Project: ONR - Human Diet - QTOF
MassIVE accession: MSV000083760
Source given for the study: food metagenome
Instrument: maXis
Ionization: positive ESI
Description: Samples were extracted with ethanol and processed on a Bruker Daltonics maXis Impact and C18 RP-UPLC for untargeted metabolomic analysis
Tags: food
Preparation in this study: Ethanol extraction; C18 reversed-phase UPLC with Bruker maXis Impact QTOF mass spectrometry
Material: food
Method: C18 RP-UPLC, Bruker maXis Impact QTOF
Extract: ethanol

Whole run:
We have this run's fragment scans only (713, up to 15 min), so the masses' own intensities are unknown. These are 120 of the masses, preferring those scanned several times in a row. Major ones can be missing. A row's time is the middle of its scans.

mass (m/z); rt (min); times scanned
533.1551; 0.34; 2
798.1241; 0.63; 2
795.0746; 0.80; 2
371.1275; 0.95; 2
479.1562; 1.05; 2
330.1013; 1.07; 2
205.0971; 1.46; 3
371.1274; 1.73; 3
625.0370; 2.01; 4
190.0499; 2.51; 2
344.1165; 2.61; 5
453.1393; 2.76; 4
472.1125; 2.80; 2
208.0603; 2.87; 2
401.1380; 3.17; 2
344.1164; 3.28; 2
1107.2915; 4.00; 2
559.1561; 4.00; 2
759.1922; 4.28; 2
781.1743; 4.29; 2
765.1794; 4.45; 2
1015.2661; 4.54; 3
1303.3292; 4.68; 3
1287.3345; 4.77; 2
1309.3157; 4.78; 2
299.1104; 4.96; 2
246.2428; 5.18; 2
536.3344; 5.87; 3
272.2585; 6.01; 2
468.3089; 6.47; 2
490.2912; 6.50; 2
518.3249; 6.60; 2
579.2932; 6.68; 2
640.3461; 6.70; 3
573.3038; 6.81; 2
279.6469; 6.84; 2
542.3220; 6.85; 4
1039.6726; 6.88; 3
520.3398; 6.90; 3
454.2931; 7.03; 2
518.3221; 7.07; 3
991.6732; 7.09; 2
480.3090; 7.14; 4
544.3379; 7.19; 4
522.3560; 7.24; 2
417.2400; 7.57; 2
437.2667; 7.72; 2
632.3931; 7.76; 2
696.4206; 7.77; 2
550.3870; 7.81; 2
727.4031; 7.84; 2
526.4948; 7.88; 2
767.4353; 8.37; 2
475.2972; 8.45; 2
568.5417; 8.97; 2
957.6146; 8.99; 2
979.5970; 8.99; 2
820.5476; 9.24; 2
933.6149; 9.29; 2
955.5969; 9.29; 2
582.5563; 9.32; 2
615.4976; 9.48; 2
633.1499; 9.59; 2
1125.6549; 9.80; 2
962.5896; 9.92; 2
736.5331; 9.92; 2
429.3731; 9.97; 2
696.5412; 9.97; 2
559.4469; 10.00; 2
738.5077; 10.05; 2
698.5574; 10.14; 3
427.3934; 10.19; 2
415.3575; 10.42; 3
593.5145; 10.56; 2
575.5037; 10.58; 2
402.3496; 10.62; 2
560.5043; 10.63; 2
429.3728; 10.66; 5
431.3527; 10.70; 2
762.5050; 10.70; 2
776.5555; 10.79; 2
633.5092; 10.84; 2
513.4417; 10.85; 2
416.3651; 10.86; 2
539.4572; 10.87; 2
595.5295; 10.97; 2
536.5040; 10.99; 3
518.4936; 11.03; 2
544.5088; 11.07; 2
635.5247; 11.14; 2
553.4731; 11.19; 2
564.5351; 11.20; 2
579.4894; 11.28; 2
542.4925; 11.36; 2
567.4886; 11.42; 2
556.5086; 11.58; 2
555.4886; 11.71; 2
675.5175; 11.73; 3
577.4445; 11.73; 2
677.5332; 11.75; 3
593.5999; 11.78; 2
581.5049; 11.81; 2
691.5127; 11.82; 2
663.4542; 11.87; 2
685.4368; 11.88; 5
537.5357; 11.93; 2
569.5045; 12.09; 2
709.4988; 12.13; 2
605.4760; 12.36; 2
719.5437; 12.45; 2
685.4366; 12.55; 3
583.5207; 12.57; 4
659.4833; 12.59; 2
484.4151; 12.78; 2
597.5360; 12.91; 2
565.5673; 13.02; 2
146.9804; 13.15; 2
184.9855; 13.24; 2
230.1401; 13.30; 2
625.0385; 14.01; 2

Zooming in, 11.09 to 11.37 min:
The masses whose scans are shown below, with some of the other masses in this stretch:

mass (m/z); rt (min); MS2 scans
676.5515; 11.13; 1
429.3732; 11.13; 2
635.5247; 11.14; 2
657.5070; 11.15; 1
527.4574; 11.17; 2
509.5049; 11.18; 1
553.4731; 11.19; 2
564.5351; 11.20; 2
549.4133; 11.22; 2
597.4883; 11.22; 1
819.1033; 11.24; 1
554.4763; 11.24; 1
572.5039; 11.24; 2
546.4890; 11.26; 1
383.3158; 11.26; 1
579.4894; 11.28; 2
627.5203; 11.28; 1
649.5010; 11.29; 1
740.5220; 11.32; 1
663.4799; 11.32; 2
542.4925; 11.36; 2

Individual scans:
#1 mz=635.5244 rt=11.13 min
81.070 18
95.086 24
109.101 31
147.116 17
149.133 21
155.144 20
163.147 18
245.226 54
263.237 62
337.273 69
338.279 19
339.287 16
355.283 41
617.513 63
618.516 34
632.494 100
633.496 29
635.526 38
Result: The ion is C39H71O6+. (p = 0.99).
Peak assignments:
m/z 81.070 C6H9+
m/z 95.086 C7H11+
m/z 109.101 C8H13+
m/z 147.116 C11H15+
m/z 149.133 C11H17+
m/z 245.226 C18H29+
m/z 263.237 C18H31O+
m/z 337.273 C21H37O3+
m/z 355.283 C21H39O4+
m/z 617.513 C39H69O5+
m/z 635.526 C39H71O6+ (precursor)

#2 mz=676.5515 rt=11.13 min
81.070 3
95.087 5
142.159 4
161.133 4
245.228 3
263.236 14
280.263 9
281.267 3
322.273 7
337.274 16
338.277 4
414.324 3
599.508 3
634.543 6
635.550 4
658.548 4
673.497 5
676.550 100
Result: The ion is C41H74NO6+. (p = 0.96).
Peak assignments:
m/z 81.070 C6H9+
m/z 161.133 C12H17+
m/z 280.263 C18H34NO+
m/z 322.273 C20H36NO2+
m/z 337.274 C21H37O3+
m/z 634.543 C39H72NO5+
m/z 635.550 C39H73NO5+•
m/z 676.550 C41H74NO6+ (precursor)

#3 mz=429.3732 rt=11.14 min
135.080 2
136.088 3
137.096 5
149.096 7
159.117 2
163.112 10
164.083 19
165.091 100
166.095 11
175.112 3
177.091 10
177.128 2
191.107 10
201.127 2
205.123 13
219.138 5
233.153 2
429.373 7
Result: C29H49O2+; most likely C29H48O2 as [M+H]+. No structure assigned. (p = 0.74). Class: Prenol lipids.
Peak assignments:
m/z 137.096 C9H13O+
m/z 149.096 C10H13O+
m/z 163.112 C11H15O+
m/z 164.083 C10H12O2+•
m/z 165.091 C10H13O2+
m/z 177.091 C11H13O2+
m/z 191.107 C12H15O2+
m/z 205.123 C13H17O2+
m/z 219.138 C14H19O2+
m/z 429.373 C29H49O2+ (precursor)

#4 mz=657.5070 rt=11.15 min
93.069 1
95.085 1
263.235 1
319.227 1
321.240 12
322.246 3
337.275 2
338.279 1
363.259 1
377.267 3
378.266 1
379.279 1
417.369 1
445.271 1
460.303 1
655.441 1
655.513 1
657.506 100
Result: Tentative composition C39H70NaO6+.
Peak assignments:
m/z 95.085 C7H11+
m/z 263.235 C16H32NaO+
m/z 319.227 C20H31O3+
m/z 321.240 C18H34NaO3+
m/z 337.275 C21H37O3+
m/z 417.369 C26H50NaO2+
m/z 657.506 C39H70NaO6+ (precursor)

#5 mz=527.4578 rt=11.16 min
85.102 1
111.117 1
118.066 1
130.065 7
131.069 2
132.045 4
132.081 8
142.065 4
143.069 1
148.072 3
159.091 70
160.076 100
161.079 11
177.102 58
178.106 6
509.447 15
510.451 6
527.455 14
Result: Likely N-lignoceroyl-5-hydroxytryptamide, CCCCCCCCCCCCCCCCCCCCCCCC(=O)NCCc1c[nH]c2ccc(O)cc12 or a close isomer (C34H58N2O2, [M+H]+). (p = 0.79). Class: Indoles and derivatives.
Peak assignments:
m/z 130.065 C9H8N+
m/z 132.081 C9H10N+
m/z 142.065 C10H8N+
m/z 159.091 C10H11N2+
m/z 160.076 C10H10NO+
m/z 177.102 C10H13N2O+
m/z 509.447 C34H57N2O+
m/z 527.455 C34H59N2O2+ (precursor)

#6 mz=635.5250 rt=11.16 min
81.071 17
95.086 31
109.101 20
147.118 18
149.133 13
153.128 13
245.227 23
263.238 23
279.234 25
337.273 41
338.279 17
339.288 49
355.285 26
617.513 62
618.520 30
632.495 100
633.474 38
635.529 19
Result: The ion is C39H71O6+. (p = 0.99).
Peak assignments:
m/z 81.071 C6H9+
m/z 95.086 C7H11+
m/z 109.101 C8H13+
m/z 147.118 C11H15+
m/z 149.133 C11H17+
m/z 153.128 C10H17O+
m/z 245.227 C18H29+
m/z 263.238 C18H31O+
m/z 337.273 C21H37O3+
m/z 355.285 C21H39O4+
m/z 617.513 C39H69O5+
m/z 618.520 C39H70O5+•
m/z 635.529 C39H71O6+ (precursor)

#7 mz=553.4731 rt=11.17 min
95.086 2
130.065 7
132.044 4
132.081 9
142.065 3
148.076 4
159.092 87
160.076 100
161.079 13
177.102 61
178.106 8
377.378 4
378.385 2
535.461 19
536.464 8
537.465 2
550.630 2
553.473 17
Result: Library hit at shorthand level: FA 26:1 amide of serotonin | C36H60N2O2 | [M+H]+.
Peak assignments:
m/z 95.086 C7H11+
m/z 130.065 C9H8N+
m/z 132.044 C8H6NO+
m/z 132.081 C9H10N+
m/z 142.065 C10H8N+
m/z 148.076 C9H10NO+
m/z 159.092 C10H11N2+
m/z 160.076 C10H10NO+
m/z 177.102 C10H13N2O+
m/z 377.378 C26H49O+
m/z 535.461 C36H59N2O+
m/z 553.473 C36H61N2O2+ (precursor)

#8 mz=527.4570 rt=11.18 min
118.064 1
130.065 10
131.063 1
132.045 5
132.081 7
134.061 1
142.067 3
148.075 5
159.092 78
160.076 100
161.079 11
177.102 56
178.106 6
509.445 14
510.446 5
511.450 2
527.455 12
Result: Likely N-lignoceroyl-5-hydroxytryptamide, CCCCCCCCCCCCCCCCCCCCCCCC(=O)NCCc1c[nH]c2ccc(O)cc12 or a close isomer (C34H58N2O2, [M+H]+). (p = 0.79).
Peak assignments:
m/z 130.065 C9H8N+
m/z 132.045 C8H6NO+
m/z 132.081 C9H10N+
m/z 148.075 C9H10NO+
m/z 159.092 C10H11N2+
m/z 160.076 C10H10NO+
m/z 177.102 C10H13N2O+
m/z 509.445 C34H57N2O+

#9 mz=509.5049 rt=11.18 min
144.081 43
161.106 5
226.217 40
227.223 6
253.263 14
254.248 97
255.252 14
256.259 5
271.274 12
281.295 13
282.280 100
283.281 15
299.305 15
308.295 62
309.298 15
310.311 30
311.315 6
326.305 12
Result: C32H65N2O2+; most likely C32H64N2O2 as [M+H]+. No structure assigned. (p = 0.92).
Peak assignments:
m/z 226.217 C14H28NO+
m/z 254.248 C16H32NO+
m/z 271.274 C16H35N2O+
m/z 281.295 C18H37N2+
m/z 282.280 C18H36NO+
m/z 299.305 C18H39N2O+
m/z 308.295 C20H38NO+
m/z 310.311 C20H40NO+
m/z 326.305 C20H40NO2+
Possible structures for C32H64N2O2 [M+H]+ (probability):
50% N-[2-(tetradecanoylamino)ethyl]hexadecanamide, CCCCCCCCCCCCCCCC(=O)NCCNC(=O)CCCCCCCCCCCCC
50% none of these

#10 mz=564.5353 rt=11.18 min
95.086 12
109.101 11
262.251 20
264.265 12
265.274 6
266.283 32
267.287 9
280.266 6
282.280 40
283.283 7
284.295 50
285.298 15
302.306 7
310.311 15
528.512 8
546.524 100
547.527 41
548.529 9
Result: C36H70NO3+; most likely C36H69NO3 as [M+H]+. No structure assigned. (p = 0.96). Class: Sphingolipids.
Peak assignments:
m/z 95.086 C7H11+
m/z 109.101 C8H13+
m/z 266.283 C18H36N+
m/z 282.280 C18H36NO+
m/z 284.295 C18H38NO+
m/z 302.306 C18H40NO2+
m/z 310.311 C20H40NO+
m/z 546.524 C36H68NO2+

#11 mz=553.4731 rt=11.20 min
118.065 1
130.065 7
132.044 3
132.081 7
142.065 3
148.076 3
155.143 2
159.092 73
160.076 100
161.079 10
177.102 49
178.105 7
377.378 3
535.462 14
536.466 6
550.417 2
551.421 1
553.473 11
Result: Lipid FA 26:1 amide of serotonin (C36H60N2O2, [M+H]+), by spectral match.
Peak assignments:
m/z 118.065 C8H8N+
m/z 130.065 C9H8N+
m/z 132.044 C8H6NO+
m/z 132.081 C9H10N+
m/z 142.065 C10H8N+
m/z 148.076 C9H10NO+
m/z 159.092 C10H11N2+
m/z 160.076 C10H10NO+
m/z 177.102 C10H13N2O+
m/z 377.378 C26H49O+
m/z 535.462 C36H59N2O+
m/z 553.473 C36H61N2O2+ (precursor)

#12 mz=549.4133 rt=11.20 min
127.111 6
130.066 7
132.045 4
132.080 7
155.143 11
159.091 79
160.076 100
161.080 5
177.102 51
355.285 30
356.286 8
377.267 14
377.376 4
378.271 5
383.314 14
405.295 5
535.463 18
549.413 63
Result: The ion is C31H58NaO6+. This scan alone may not settle the call. Much of the strong signal is not assigned to this ion.

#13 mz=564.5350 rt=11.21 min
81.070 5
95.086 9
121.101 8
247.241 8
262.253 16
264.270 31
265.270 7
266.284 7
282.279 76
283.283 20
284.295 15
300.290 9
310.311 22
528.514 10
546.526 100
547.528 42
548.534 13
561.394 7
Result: [M+H]+ of Cer 36:2;O2, C36H69NO3 (rule-based lipid annotation).
Peak assignments:
m/z 81.070 C6H9+
m/z 95.086 C7H11+
m/z 121.101 C9H13+
m/z 262.253 C18H32N+
m/z 264.270 C18H34N+
m/z 266.284 C18H36N+
m/z 282.279 C18H36NO+
m/z 284.295 C18H38NO+
m/z 300.290 C18H38NO2+
m/z 310.311 C20H40NO+
m/z 528.514 C36H66NO+
m/z 546.526 C36H68NO2+

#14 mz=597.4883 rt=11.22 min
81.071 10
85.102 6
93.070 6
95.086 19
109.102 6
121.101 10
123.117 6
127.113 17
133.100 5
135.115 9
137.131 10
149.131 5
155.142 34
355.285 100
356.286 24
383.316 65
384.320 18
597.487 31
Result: Tentative composition C39H65O4+. (p = 0.65).
Peak assignments:
m/z 81.071 C6H9+
m/z 85.102 C6H13+
m/z 93.070 C7H9+
m/z 95.086 C7H11+
m/z 109.102 C8H13+
m/z 121.101 C9H13+
m/z 123.117 C9H15+
m/z 155.142 C10H19O+
m/z 355.285 C21H39O4+
m/z 383.316 C23H43O4+
m/z 597.487 C39H65O4+ (precursor)

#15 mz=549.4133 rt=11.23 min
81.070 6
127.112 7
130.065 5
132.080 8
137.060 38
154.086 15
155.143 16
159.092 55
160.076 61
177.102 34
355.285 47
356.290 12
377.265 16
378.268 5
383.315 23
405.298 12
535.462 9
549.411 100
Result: The ion is C31H58NaO6+. This scan alone may not settle the call.

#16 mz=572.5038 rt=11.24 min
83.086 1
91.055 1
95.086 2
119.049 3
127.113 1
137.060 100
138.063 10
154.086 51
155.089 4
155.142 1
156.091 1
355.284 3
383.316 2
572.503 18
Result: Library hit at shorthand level: FA 29:1 amide of dopamine | C37H65NO3 | [M+H]+.
Peak assignments:
m/z 83.086 C6H11+
m/z 95.086 C7H11+
m/z 119.049 C8H7O+
m/z 137.060 C8H9O2+
m/z 154.086 C8H12NO2+
m/z 572.503 C37H66NO3+ (precursor)

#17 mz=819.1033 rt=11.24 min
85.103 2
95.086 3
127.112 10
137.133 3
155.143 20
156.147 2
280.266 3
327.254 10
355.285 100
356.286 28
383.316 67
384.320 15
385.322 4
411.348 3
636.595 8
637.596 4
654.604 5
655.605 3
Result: Low-mass fragments fit 155.143 C10H19O+, 127.112 C8H15O+. No confident formula. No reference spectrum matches.

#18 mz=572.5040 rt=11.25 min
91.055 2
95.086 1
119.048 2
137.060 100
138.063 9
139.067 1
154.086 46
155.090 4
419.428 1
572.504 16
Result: FA 29:1 amide of dopamine, C37H65NO3, [M+H]+ (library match). The chain is known only by its carbons and double bonds.
Peak assignments:
m/z 91.055 C7H7+
m/z 95.086 C7H11+
m/z 119.048 C8H7O+
m/z 137.060 C8H9O2+
m/z 154.086 C8H12NO2+
m/z 572.504 C37H66NO3+ (precursor)

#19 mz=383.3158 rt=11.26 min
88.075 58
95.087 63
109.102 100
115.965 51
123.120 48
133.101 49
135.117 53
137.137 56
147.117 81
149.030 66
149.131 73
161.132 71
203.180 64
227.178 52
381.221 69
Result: Tentative composition C23H43O4+.

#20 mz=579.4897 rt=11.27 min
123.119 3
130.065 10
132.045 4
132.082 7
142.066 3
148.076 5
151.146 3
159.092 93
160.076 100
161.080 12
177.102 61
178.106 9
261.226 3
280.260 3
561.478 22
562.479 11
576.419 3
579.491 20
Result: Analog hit: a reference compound | CCCCCCCCCCCCCCCCCCCCCCCCCCCC(=O)NCCc1c[nH]c2ccc(O)cc12 | [M+H]+ | delta -4.0313 | -H4. 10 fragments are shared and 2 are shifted. So [M+H]+ of C38H62N2O2. Probably four fewer hydrogens (two more double bonds or rings); the site is not known.
Peak assignments:
m/z 130.065 C9H8N+
m/z 132.045 C8H6NO+
m/z 148.076 C9H10NO+
m/z 159.092 C10H11N2+
m/z 160.076 C10H10NO+
m/z 177.102 C10H13N2O+
m/z 561.478 C38H61N2O+
m/z 579.491 C38H63N2O2+ (precursor)

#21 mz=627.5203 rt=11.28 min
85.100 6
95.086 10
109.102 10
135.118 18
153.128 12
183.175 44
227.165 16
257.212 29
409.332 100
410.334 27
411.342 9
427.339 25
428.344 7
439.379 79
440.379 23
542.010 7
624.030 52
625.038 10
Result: Tentative composition C37H71O7+.
Peak assignments:
m/z 85.100 C6H13+
m/z 95.086 C7H11+
m/z 109.102 C8H13+
m/z 153.128 C10H17O+
m/z 183.175 C12H23O+
m/z 227.165 C13H23O3+
m/z 257.212 C15H29O3+
m/z 409.332 C25H45O4+
m/z 439.379 C27H51O4+

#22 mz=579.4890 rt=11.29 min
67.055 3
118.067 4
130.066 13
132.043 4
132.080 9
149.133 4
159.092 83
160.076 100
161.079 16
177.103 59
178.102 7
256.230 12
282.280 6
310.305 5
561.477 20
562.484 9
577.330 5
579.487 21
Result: C38H63N2O2+; most likely C38H62N2O2 as [M+H]+. No structure assigned. (p = 0.91). Class: Indoles and derivatives.
Peak assignments:
m/z 130.066 C9H8N+
m/z 159.092 C10H11N2+
m/z 160.076 C10H10NO+
m/z 177.103 C10H13N2O+
m/z 282.280 C18H36NO+
m/z 561.477 C38H61N2O+
m/z 579.487 C38H63N2O2+ (precursor)

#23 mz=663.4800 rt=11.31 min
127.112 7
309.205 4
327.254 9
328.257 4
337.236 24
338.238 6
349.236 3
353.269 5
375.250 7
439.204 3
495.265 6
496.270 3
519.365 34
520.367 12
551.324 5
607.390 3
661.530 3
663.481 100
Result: C37H68NaO8+; most likely C37H68O8 as [M+Na]+. No structure assigned. (p = 0.89).
Peak assignments:
m/z 127.112 C8H15O+
m/z 327.254 C19H35O4+
m/z 337.236 C18H34NaO4+
m/z 349.236 C19H34NaO4+
m/z 353.269 C21H37O4+
m/z 375.250 C21H36NaO4+
m/z 519.365 C29H52NaO6+
m/z 663.481 C37H68NaO8+ (precursor)

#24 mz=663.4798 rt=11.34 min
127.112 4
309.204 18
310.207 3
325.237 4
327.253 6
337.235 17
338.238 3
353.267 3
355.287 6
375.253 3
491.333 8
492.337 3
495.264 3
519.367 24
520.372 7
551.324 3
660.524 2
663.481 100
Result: C37H68NaO8+; most likely C37H68O8 as [M+Na]+. No structure assigned. (p = 0.92).
Peak assignments:
m/z 127.112 C8H15O+
m/z 309.204 C16H30NaO4+
m/z 325.237 C19H33O4+
m/z 327.253 C19H35O4+
m/z 337.235 C18H34NaO4+
m/z 353.267 C19H38NaO4+
m/z 491.333 C27H48NaO6+
m/z 519.367 C29H52NaO6+

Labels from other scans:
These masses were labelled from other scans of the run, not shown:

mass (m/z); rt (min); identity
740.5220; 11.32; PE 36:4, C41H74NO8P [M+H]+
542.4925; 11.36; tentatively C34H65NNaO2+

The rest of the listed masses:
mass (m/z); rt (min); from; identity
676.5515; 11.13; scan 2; C41H74NO6+
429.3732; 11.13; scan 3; probably C29H48O2 [M+H]+
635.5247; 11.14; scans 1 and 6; C39H71O6+
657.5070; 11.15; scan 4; tentatively C39H70NaO6+
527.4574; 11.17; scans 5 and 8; likely N-lignoceroyl-5-hydroxytryptamide or an isomer, C34H58N2O2 [M+H]+
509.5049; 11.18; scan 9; probably C32H64N2O2 [M+H]+
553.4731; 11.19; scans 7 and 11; putatively FA 26:1 amide of serotonin, C36H60N2O2 [M+H]+
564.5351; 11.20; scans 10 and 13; Cer 36:2;O2, C36H69NO3 [M+H]+
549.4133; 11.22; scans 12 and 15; probably C31H58NaO6+ (the spectrum may be mixed)
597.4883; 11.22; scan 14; tentatively C39H65O4+
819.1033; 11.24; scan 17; unknown
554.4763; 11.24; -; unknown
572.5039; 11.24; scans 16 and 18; putatively FA 29:1 amide of dopamine, C37H65NO3 [M+H]+
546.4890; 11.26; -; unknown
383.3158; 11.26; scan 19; tentatively C23H43O4+
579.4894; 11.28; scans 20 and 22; probably C38H62N2O2 [M+H]+
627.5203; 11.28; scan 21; tentatively C37H71O7+
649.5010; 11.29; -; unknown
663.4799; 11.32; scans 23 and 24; probably C37H68O8 [M+Na]+